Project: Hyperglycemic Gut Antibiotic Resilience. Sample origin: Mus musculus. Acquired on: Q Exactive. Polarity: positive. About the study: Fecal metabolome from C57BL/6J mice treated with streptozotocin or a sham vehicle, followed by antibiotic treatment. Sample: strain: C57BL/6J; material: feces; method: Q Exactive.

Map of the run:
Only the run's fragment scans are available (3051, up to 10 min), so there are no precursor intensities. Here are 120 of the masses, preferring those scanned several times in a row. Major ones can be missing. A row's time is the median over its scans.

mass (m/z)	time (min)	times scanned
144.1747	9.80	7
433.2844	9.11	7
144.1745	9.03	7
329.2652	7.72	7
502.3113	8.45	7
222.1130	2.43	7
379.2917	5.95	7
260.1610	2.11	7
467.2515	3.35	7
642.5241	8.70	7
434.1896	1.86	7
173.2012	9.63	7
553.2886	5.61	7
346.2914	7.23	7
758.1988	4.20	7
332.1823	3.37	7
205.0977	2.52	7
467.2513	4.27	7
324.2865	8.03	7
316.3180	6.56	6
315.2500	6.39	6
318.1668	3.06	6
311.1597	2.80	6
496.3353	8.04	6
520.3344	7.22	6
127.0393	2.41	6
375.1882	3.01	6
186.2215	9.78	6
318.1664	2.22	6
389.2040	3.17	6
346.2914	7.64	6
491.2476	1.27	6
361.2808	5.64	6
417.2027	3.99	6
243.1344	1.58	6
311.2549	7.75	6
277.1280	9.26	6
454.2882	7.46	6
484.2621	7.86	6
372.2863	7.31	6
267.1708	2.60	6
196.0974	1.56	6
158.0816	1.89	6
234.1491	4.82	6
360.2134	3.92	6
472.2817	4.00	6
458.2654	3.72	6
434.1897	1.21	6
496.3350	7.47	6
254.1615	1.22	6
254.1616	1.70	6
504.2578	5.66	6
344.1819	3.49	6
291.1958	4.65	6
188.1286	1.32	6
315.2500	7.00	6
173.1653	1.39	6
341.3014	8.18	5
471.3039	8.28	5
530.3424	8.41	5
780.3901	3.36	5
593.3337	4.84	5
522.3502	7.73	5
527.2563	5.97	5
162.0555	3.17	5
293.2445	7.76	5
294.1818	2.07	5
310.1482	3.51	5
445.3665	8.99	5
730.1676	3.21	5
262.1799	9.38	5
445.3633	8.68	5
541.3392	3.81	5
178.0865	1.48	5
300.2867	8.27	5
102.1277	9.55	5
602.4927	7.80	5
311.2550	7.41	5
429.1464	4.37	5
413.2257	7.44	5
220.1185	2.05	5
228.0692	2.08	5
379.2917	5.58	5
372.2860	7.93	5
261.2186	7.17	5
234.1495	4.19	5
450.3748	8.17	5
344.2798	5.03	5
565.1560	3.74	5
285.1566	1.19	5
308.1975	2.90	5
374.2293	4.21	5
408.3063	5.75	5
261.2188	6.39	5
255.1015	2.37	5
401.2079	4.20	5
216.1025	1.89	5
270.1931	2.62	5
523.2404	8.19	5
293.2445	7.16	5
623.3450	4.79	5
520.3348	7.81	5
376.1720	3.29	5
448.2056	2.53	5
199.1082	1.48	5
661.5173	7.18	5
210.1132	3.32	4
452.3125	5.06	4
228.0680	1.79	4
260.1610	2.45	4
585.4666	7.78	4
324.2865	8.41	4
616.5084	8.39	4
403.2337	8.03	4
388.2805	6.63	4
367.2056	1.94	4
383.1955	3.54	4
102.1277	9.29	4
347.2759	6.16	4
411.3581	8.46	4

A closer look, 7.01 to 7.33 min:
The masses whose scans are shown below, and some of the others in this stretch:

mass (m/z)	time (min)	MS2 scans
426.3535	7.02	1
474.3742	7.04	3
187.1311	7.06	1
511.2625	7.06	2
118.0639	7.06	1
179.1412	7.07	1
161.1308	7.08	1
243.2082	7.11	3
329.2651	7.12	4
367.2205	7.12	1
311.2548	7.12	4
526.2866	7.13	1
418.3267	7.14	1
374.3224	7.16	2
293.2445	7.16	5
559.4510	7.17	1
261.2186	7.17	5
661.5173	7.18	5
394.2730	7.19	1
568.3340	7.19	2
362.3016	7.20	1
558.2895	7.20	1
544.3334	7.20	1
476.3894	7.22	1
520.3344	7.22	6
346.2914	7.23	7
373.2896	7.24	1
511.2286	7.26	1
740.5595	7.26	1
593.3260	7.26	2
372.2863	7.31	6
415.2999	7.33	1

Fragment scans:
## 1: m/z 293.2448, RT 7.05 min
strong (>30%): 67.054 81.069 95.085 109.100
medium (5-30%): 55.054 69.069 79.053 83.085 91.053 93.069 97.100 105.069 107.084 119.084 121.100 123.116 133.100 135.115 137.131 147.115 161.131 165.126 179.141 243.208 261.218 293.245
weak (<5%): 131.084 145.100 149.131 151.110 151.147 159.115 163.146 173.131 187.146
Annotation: A weak lead: FA 18:3 methyl ester, C19H32O2, [M+H]+. This scan alone may not settle the call.
Peak assignments:
- 55.054: C4H7+
- 67.054: C5H7+
- 69.069: C5H9+
- 79.053: C6H7+
- 81.069: C6H9+
- 83.085: C6H11+
- 91.053: C7H7+
- 93.069: C7H9+
- 95.085: C7H11+
- 97.100: C7H13+
- 105.069: C8H9+
- 107.084: C8H11+
- 109.100: C8H13+
- 119.084: C9H11+
- 121.100: C9H13+
- 123.116: C9H15+
- 131.084: C10H11+
- 133.100: C10H13+
- 135.115: C10H15+
- 137.131: C10H17+
- 147.115: C11H15+
- 149.131: C11H17+
- 161.131: C12H17+
- 165.126: C11H17O+
- 179.141: C12H19O+
- 243.208: C18H27+
- 261.218: C18H29O+
- 293.245: C19H33O2+ precursor

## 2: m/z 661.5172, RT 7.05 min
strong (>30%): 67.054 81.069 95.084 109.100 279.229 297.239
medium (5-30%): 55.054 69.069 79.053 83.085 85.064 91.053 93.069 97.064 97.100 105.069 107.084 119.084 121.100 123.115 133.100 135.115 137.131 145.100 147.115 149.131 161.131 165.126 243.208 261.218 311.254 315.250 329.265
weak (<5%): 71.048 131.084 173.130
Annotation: Candidate ion formulas, none certain: C44H69O4+ 0.32. Fragments with one fitting formula: 97.100 C7H13+, 83.085 C6H11+, 69.069 C5H9+, 55.054 C4H7+.

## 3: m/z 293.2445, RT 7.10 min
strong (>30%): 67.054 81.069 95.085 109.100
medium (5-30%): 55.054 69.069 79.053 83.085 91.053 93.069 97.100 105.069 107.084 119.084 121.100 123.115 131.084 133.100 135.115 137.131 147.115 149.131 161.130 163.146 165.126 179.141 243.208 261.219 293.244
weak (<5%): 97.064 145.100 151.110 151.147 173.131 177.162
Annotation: A weak lead: FA 18:3 methyl ester, C19H32O2, [M+H]+. This scan alone may not settle the call.
Peak assignments:
- 55.054: C4H7+
- 67.054: C5H7+
- 69.069: C5H9+
- 79.053: C6H7+
- 81.069: C6H9+
- 83.085: C6H11+
- 91.053: C7H7+
- 93.069: C7H9+
- 95.085: C7H11+
- 97.100: C7H13+
- 105.069: C8H9+
- 107.084: C8H11+
- 109.100: C8H13+
- 119.084: C9H11+
- 121.100: C9H13+
- 123.115: C9H15+
- 131.084: C10H11+
- 133.100: C10H13+
- 135.115: C10H15+
- 137.131: C10H17+
- 147.115: C11H15+
- 149.131: C11H17+
- 151.110: C10H15O+
- 151.147: C11H19+
- 163.146: C12H19+
- 165.126: C11H17O+
- 179.141: C12H19O+
- 243.208: C18H27+
- 261.219: C18H29O+
- 293.244: C19H33O2+ precursor

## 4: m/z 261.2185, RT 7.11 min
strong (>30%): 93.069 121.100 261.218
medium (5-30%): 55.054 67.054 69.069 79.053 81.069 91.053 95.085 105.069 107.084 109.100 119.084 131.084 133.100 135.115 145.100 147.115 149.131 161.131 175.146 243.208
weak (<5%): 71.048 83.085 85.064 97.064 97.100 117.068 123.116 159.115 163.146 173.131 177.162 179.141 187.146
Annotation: Candidate ion formulas, none certain: C18H29O+ 0.81; C16H30NaO+ 0.10; C13H29N2O3+ 0.09. If C18H29O+: fragment formulas: 243.208 C18H27+, 187.146 C14H19+, 179.141 C12H19O+, 177.162 C13H21+, 175.146 C13H19+, 173.131 C13H17+, 163.146 C12H19+, 161.131 C12H17+, 159.115 C12H15+, 149.131 C11H17+, 147.115 C11H15+, 145.100 C11H13+, 135.115 C10H15+, 133.100 C10H13+, 131.084 C10H11+, 123.116 C9H15+, 121.100 C9H13+, 119.084 C9H11+, 117.068 C9H9+, 109.100 C8H13+, 107.084 C8H11+, 105.069 C8H9+, 97.100 C7H13+, 97.064 C6H9O+, 95.085 C7H11+, 93.069 C7H9+, 91.053 C7H7+, 85.064 C5H9O+, 83.085 C6H11+, 81.069 C6H9+, 79.053 C6H7+, 71.048 C4H7O+, 69.069 C5H9+, 67.054 C5H7+, 55.054 C4H7+. Mass differences fit H2O to 243.208.

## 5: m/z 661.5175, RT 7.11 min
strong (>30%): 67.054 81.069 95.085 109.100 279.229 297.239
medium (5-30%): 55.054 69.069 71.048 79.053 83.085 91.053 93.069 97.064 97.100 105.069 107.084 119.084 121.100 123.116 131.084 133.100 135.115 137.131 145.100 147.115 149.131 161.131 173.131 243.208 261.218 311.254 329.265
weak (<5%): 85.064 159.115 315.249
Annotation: Candidate ion formulas, none certain: C37H74O7P+ 0.58; C44H69O4+ 0.15. The first would be C37H73O7P as [M+H]+. If C37H74O7P+: assigned ions: 329.265 C19H37O4+, 315.249 C18H35O4+, 311.254 C19H35O3+, 297.239 C18H33O3+, 279.229 C18H31O2+, 261.218 C18H29O+, 173.131 C13H17+, 161.131 C12H17+, 159.115 C12H15+, 149.131 C11H17+, 147.115 C11H15+, 145.100 C11H13+, 137.131 C10H17+, 135.115 C10H15+, 133.100 C10H13+, 131.084 C10H11+, 123.116 C9H15+, 121.100 C9H13+, 119.084 C9H11+, 109.100 C8H13+, 107.084 C8H11+, 105.069 C8H9+, 97.100 C7H13+, 97.064 C6H9O+, 95.085 C7H11+, 93.069 C7H9+, 91.053 C7H7+, 85.064 C5H9O+, 83.085 C6H11+, 81.069 C6H9+, 79.053 C6H7+, 71.048 C4H7O+, 69.069 C5H9+, 67.054 C5H7+, 55.054 C4H7+.

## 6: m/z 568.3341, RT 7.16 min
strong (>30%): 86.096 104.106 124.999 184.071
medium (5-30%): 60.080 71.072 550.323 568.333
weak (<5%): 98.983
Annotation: [M+H]+ of LPC 22:6, C30H50NO7P; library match, given at the level the spectrum supports. The chain is known only by its carbons and double bonds. (lysophosphatidylcholine).
Peak assignments:
- 60.080: C3H10N+
- 86.096: C5H12N+
- 104.106: C5H14NO+
- 124.999: C2H6O4P+
- 184.071: C5H15NO4P+
- 550.323: C30H49NO6P+
- 568.333: C30H51NO7P+ precursor

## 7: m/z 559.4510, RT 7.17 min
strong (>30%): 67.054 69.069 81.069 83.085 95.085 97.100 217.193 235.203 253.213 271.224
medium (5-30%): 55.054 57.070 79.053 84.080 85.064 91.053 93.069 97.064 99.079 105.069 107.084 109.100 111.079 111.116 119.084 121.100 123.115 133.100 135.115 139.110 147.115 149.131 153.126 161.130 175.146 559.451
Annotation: Candidate ion formulas, none certain: C39H59O2+ 0.49. Fragments with one fitting formula: 111.116 C8H15+, 97.100 C7H13+, 84.080 C5H10N+, 83.085 C6H11+, 69.069 C5H9+, 57.070 C4H9+, 55.054 C4H7+.

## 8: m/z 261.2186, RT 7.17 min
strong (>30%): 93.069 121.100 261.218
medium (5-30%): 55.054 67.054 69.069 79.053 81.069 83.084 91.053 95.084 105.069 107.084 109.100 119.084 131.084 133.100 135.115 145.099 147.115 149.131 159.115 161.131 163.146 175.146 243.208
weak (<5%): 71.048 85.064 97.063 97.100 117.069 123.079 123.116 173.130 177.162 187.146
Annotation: Composition C18H29O+; not identified further.
Peak assignments:
- 55.054: C4H7+
- 67.054: C5H7+
- 69.069: C5H9+
- 71.048: C4H7O+
- 79.053: C6H7+
- 81.069: C6H9+
- 83.084: C6H11+
- 85.064: C5H9O+
- 91.053: C7H7+
- 93.069: C7H9+
- 95.084: C7H11+
- 97.063: C6H9O+
- 97.100: C7H13+
- 105.069: C8H9+
- 107.084: C8H11+
- 109.100: C8H13+
- 117.069: C9H9+
- 119.084: C9H11+
- 121.100: C9H13+
- 123.079: C8H11O+
- 123.116: C9H15+
- 131.084: C10H11+
- 133.100: C10H13+
- 135.115: C10H15+
- 145.099: C11H13+
- 147.115: C11H15+
- 149.131: C11H17+
- 159.115: C12H15+
- 161.131: C12H17+
- 163.146: C12H19+
- 175.146: C13H19+
- 177.162: C13H21+
- 187.146: C14H19+
- 261.218: C18H29O+ precursor

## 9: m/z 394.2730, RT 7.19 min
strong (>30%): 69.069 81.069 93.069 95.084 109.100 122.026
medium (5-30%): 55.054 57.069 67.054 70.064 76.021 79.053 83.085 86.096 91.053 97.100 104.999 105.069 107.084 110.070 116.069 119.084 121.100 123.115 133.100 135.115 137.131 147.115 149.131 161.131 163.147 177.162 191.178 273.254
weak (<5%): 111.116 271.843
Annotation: Ion C23H40NO2S+, likely [M+H]+ of C23H39NO2S; structure open. Class: Prenol lipids. This scan alone may not settle the call.
Chance of each structure for C23H39NO2S [M+H]+:
- 0.46 S-geranylgeranyl-cysteine, CC(C)=CCCC(C)=CCCC(C)=CCCC(C)=CCSCC(N)C(=O)O
- 0.05 CC(C)=CCCC(C)=CCC(C=C(C)CCC=C(C)C)SCC(N)C(=O)O
- 0.04 CC(C)=CCCC(C)=CCCC(C)=CCCC(C)=CCNC(CS)C(=O)O
- 0.45 none of these
Peak assignments:
- 55.054: C4H7+
- 57.069: C4H9+
- 67.054: C5H7+
- 69.069: C5H9+
- 70.064: C4H8N+
- 76.021: C2H6NS+
- 79.053: C6H7+
- 81.069: C6H9+
- 83.085: C6H11+
- 86.096: C5H12N+
- 91.053: C7H7+
- 93.069: C7H9+
- 95.084: C7H11+
- 97.100: C7H13+
- 104.999: C3H5O2S+
- 105.069: C8H9+
- 107.084: C8H11+
- 109.100: C8H13+
- 111.116: C8H15+
- 116.069: C5H10NO2+
- 119.084: C9H11+
- 121.100: C9H13+
- 122.026: C3H8NO2S+
- 123.115: C9H15+
- 133.100: C10H13+
- 135.115: C10H15+
- 137.131: C10H17+
- 147.115: C11H15+
- 149.131: C11H17+
- 161.131: C12H17+
- 163.147: C12H19+
- 177.162: C13H21+
- 191.178: C14H23+

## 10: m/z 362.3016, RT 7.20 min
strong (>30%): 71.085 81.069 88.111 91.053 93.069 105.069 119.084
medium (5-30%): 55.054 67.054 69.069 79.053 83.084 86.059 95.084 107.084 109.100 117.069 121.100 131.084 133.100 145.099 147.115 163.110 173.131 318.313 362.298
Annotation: Candidate ion formulas, none certain: C23H40NO2+ 0.26. Mass differences fit CO2 to 318.313. Fragments with one fitting formula: 88.111 C5H14N+, 86.059 C4H8NO+, 83.084 C6H11+, 71.085 C5H11+, 69.069 C5H9+, 55.054 C4H7+.

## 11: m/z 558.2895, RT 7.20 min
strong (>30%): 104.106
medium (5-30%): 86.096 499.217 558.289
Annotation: Candidate ion formulas, none certain: C27H44NO11+ 0.16. Mass differences fit C3H9N to 499.217. Fragments with one fitting formula: 104.106 C5H14NO+, 86.096 C5H12N+.

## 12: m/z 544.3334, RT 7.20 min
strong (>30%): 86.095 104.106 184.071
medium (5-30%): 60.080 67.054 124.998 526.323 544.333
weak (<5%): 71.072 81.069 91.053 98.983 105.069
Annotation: A weak lead: LPC 20:4, C28H50NO7P, [M+H]+.
Peak assignments:
- 60.080: C3H10N+
- 67.054: C5H7+
- 81.069: C6H9+
- 86.095: C5H12N+
- 104.106: C5H14NO+
- 124.998: C2H6O4P+
- 184.071: C5H15NO4P+
- 526.323: C28H49NO6P+
- 544.333: C28H51NO7P+ precursor

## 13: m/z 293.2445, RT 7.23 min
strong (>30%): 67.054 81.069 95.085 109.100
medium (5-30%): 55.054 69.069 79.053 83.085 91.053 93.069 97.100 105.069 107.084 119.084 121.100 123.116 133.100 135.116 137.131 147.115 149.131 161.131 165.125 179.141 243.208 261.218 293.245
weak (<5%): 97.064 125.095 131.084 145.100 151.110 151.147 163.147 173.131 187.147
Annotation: A weak lead: FA 18:3 methyl ester, C19H32O2, [M+H]+. This scan alone may not settle the call.
Peak assignments:
- 55.054: C4H7+
- 67.054: C5H7+
- 69.069: C5H9+
- 79.053: C6H7+
- 81.069: C6H9+
- 83.085: C6H11+
- 91.053: C7H7+
- 93.069: C7H9+
- 95.085: C7H11+
- 97.100: C7H13+
- 105.069: C8H9+
- 107.084: C8H11+
- 109.100: C8H13+
- 119.084: C9H11+
- 121.100: C9H13+
- 123.116: C9H15+
- 131.084: C10H11+
- 133.100: C10H13+
- 135.116: C10H15+
- 137.131: C10H17+
- 145.100: C11H13+
- 147.115: C11H15+
- 149.131: C11H17+
- 151.110: C10H15O+
- 161.131: C12H17+
- 163.147: C12H19+
- 165.125: C11H17O+
- 179.141: C12H19O+
- 243.208: C18H27+
- 261.218: C18H29O+
- 293.245: C19H33O2+ precursor

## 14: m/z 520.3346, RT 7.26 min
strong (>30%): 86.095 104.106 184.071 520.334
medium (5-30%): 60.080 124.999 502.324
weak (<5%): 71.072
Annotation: C26H50NO7P, seen as [M+H]+: LPC 18:2. Compound class: lysophosphatidylcholine.
Peak assignments:
- 60.080: C3H10N+
- 86.095: C5H12N+
- 104.106: C5H14NO+
- 184.071: C5H15NO4P+
- 502.324: C26H49NO6P+
- 520.334: C26H51NO7P+ precursor

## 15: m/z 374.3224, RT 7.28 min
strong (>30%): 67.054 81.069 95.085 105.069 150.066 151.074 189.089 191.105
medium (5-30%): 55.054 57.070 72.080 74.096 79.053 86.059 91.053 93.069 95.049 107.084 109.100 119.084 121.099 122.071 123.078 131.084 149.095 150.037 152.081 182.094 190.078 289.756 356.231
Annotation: Candidate ion formulas, none certain: C21H44NO4+ 0.16. Fragments with one fitting formula: 86.059 C4H8NO+, 74.096 C4H12N+, 72.080 C4H10N+, 57.070 C4H9+, 55.054 C4H7+.

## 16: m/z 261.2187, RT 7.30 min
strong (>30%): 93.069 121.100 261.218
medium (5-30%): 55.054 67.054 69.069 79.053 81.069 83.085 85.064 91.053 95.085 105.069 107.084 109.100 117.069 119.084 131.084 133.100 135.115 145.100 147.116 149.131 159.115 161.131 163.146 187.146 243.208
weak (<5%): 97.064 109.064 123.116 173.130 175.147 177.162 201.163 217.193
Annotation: Composition C18H29O+; not identified further.
Peak assignments:
- 55.054: C4H7+
- 67.054: C5H7+
- 69.069: C5H9+
- 79.053: C6H7+
- 81.069: C6H9+
- 83.085: C6H11+
- 85.064: C5H9O+
- 91.053: C7H7+
- 93.069: C7H9+
- 95.085: C7H11+
- 97.064: C6H9O+
- 105.069: C8H9+
- 107.084: C8H11+
- 109.064: C7H9O+
- 109.100: C8H13+
- 117.069: C9H9+
- 119.084: C9H11+
- 121.100: C9H13+
- 123.116: C9H15+
- 131.084: C10H11+
- 133.100: C10H13+
- 135.115: C10H15+
- 145.100: C11H13+
- 147.116: C11H15+
- 149.131: C11H17+
- 159.115: C12H15+
- 161.131: C12H17+
- 163.146: C12H19+
- 175.147: C13H19+
- 177.162: C13H21+
- 187.146: C14H19+
- 201.163: C15H21+
- 217.193: C16H25+
- 261.218: C18H29O+ precursor

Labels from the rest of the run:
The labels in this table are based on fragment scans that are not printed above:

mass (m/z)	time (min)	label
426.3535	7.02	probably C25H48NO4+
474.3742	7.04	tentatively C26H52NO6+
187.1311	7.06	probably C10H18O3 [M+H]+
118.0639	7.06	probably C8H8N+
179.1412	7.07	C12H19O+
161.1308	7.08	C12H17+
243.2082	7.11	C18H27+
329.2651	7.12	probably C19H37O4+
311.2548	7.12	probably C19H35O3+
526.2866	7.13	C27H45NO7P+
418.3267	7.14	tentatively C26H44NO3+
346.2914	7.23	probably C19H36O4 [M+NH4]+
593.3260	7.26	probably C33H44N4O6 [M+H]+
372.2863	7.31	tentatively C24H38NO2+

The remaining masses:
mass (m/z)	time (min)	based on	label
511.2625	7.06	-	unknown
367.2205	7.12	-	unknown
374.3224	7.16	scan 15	unknown
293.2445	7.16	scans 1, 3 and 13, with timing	tentatively FA 18:3 methyl ester, C19H32O2 [M+H]+, though it may just be [M+H-2H2O]+ of the molecule that gives 346.2914 (C19H36O4)
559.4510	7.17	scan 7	unknown
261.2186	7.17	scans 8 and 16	C18H29O+
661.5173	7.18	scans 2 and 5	unknown
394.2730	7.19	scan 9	probably C23H39NO2S [M+H]+
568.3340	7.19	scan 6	putatively LPC 22:6, C30H50NO7P [M+H]+
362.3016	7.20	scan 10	unknown
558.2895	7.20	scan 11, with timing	probably [M+K]+ of the molecule that gives 520.3344 (putatively LPC 18:2)
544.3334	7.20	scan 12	tentatively LPC 20:4, C28H50NO7P [M+H]+
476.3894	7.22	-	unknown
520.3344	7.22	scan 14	putatively LPC 18:2, C26H50NO7P [M+H]+
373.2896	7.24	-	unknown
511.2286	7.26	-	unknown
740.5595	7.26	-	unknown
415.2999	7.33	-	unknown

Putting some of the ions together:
- At 7.22 min, 2 masses probably come from one molecule, putatively LPC 18:2 (C26H50NO7P): 520.3344 [M+H]+ and 558.2895 [M+K]+.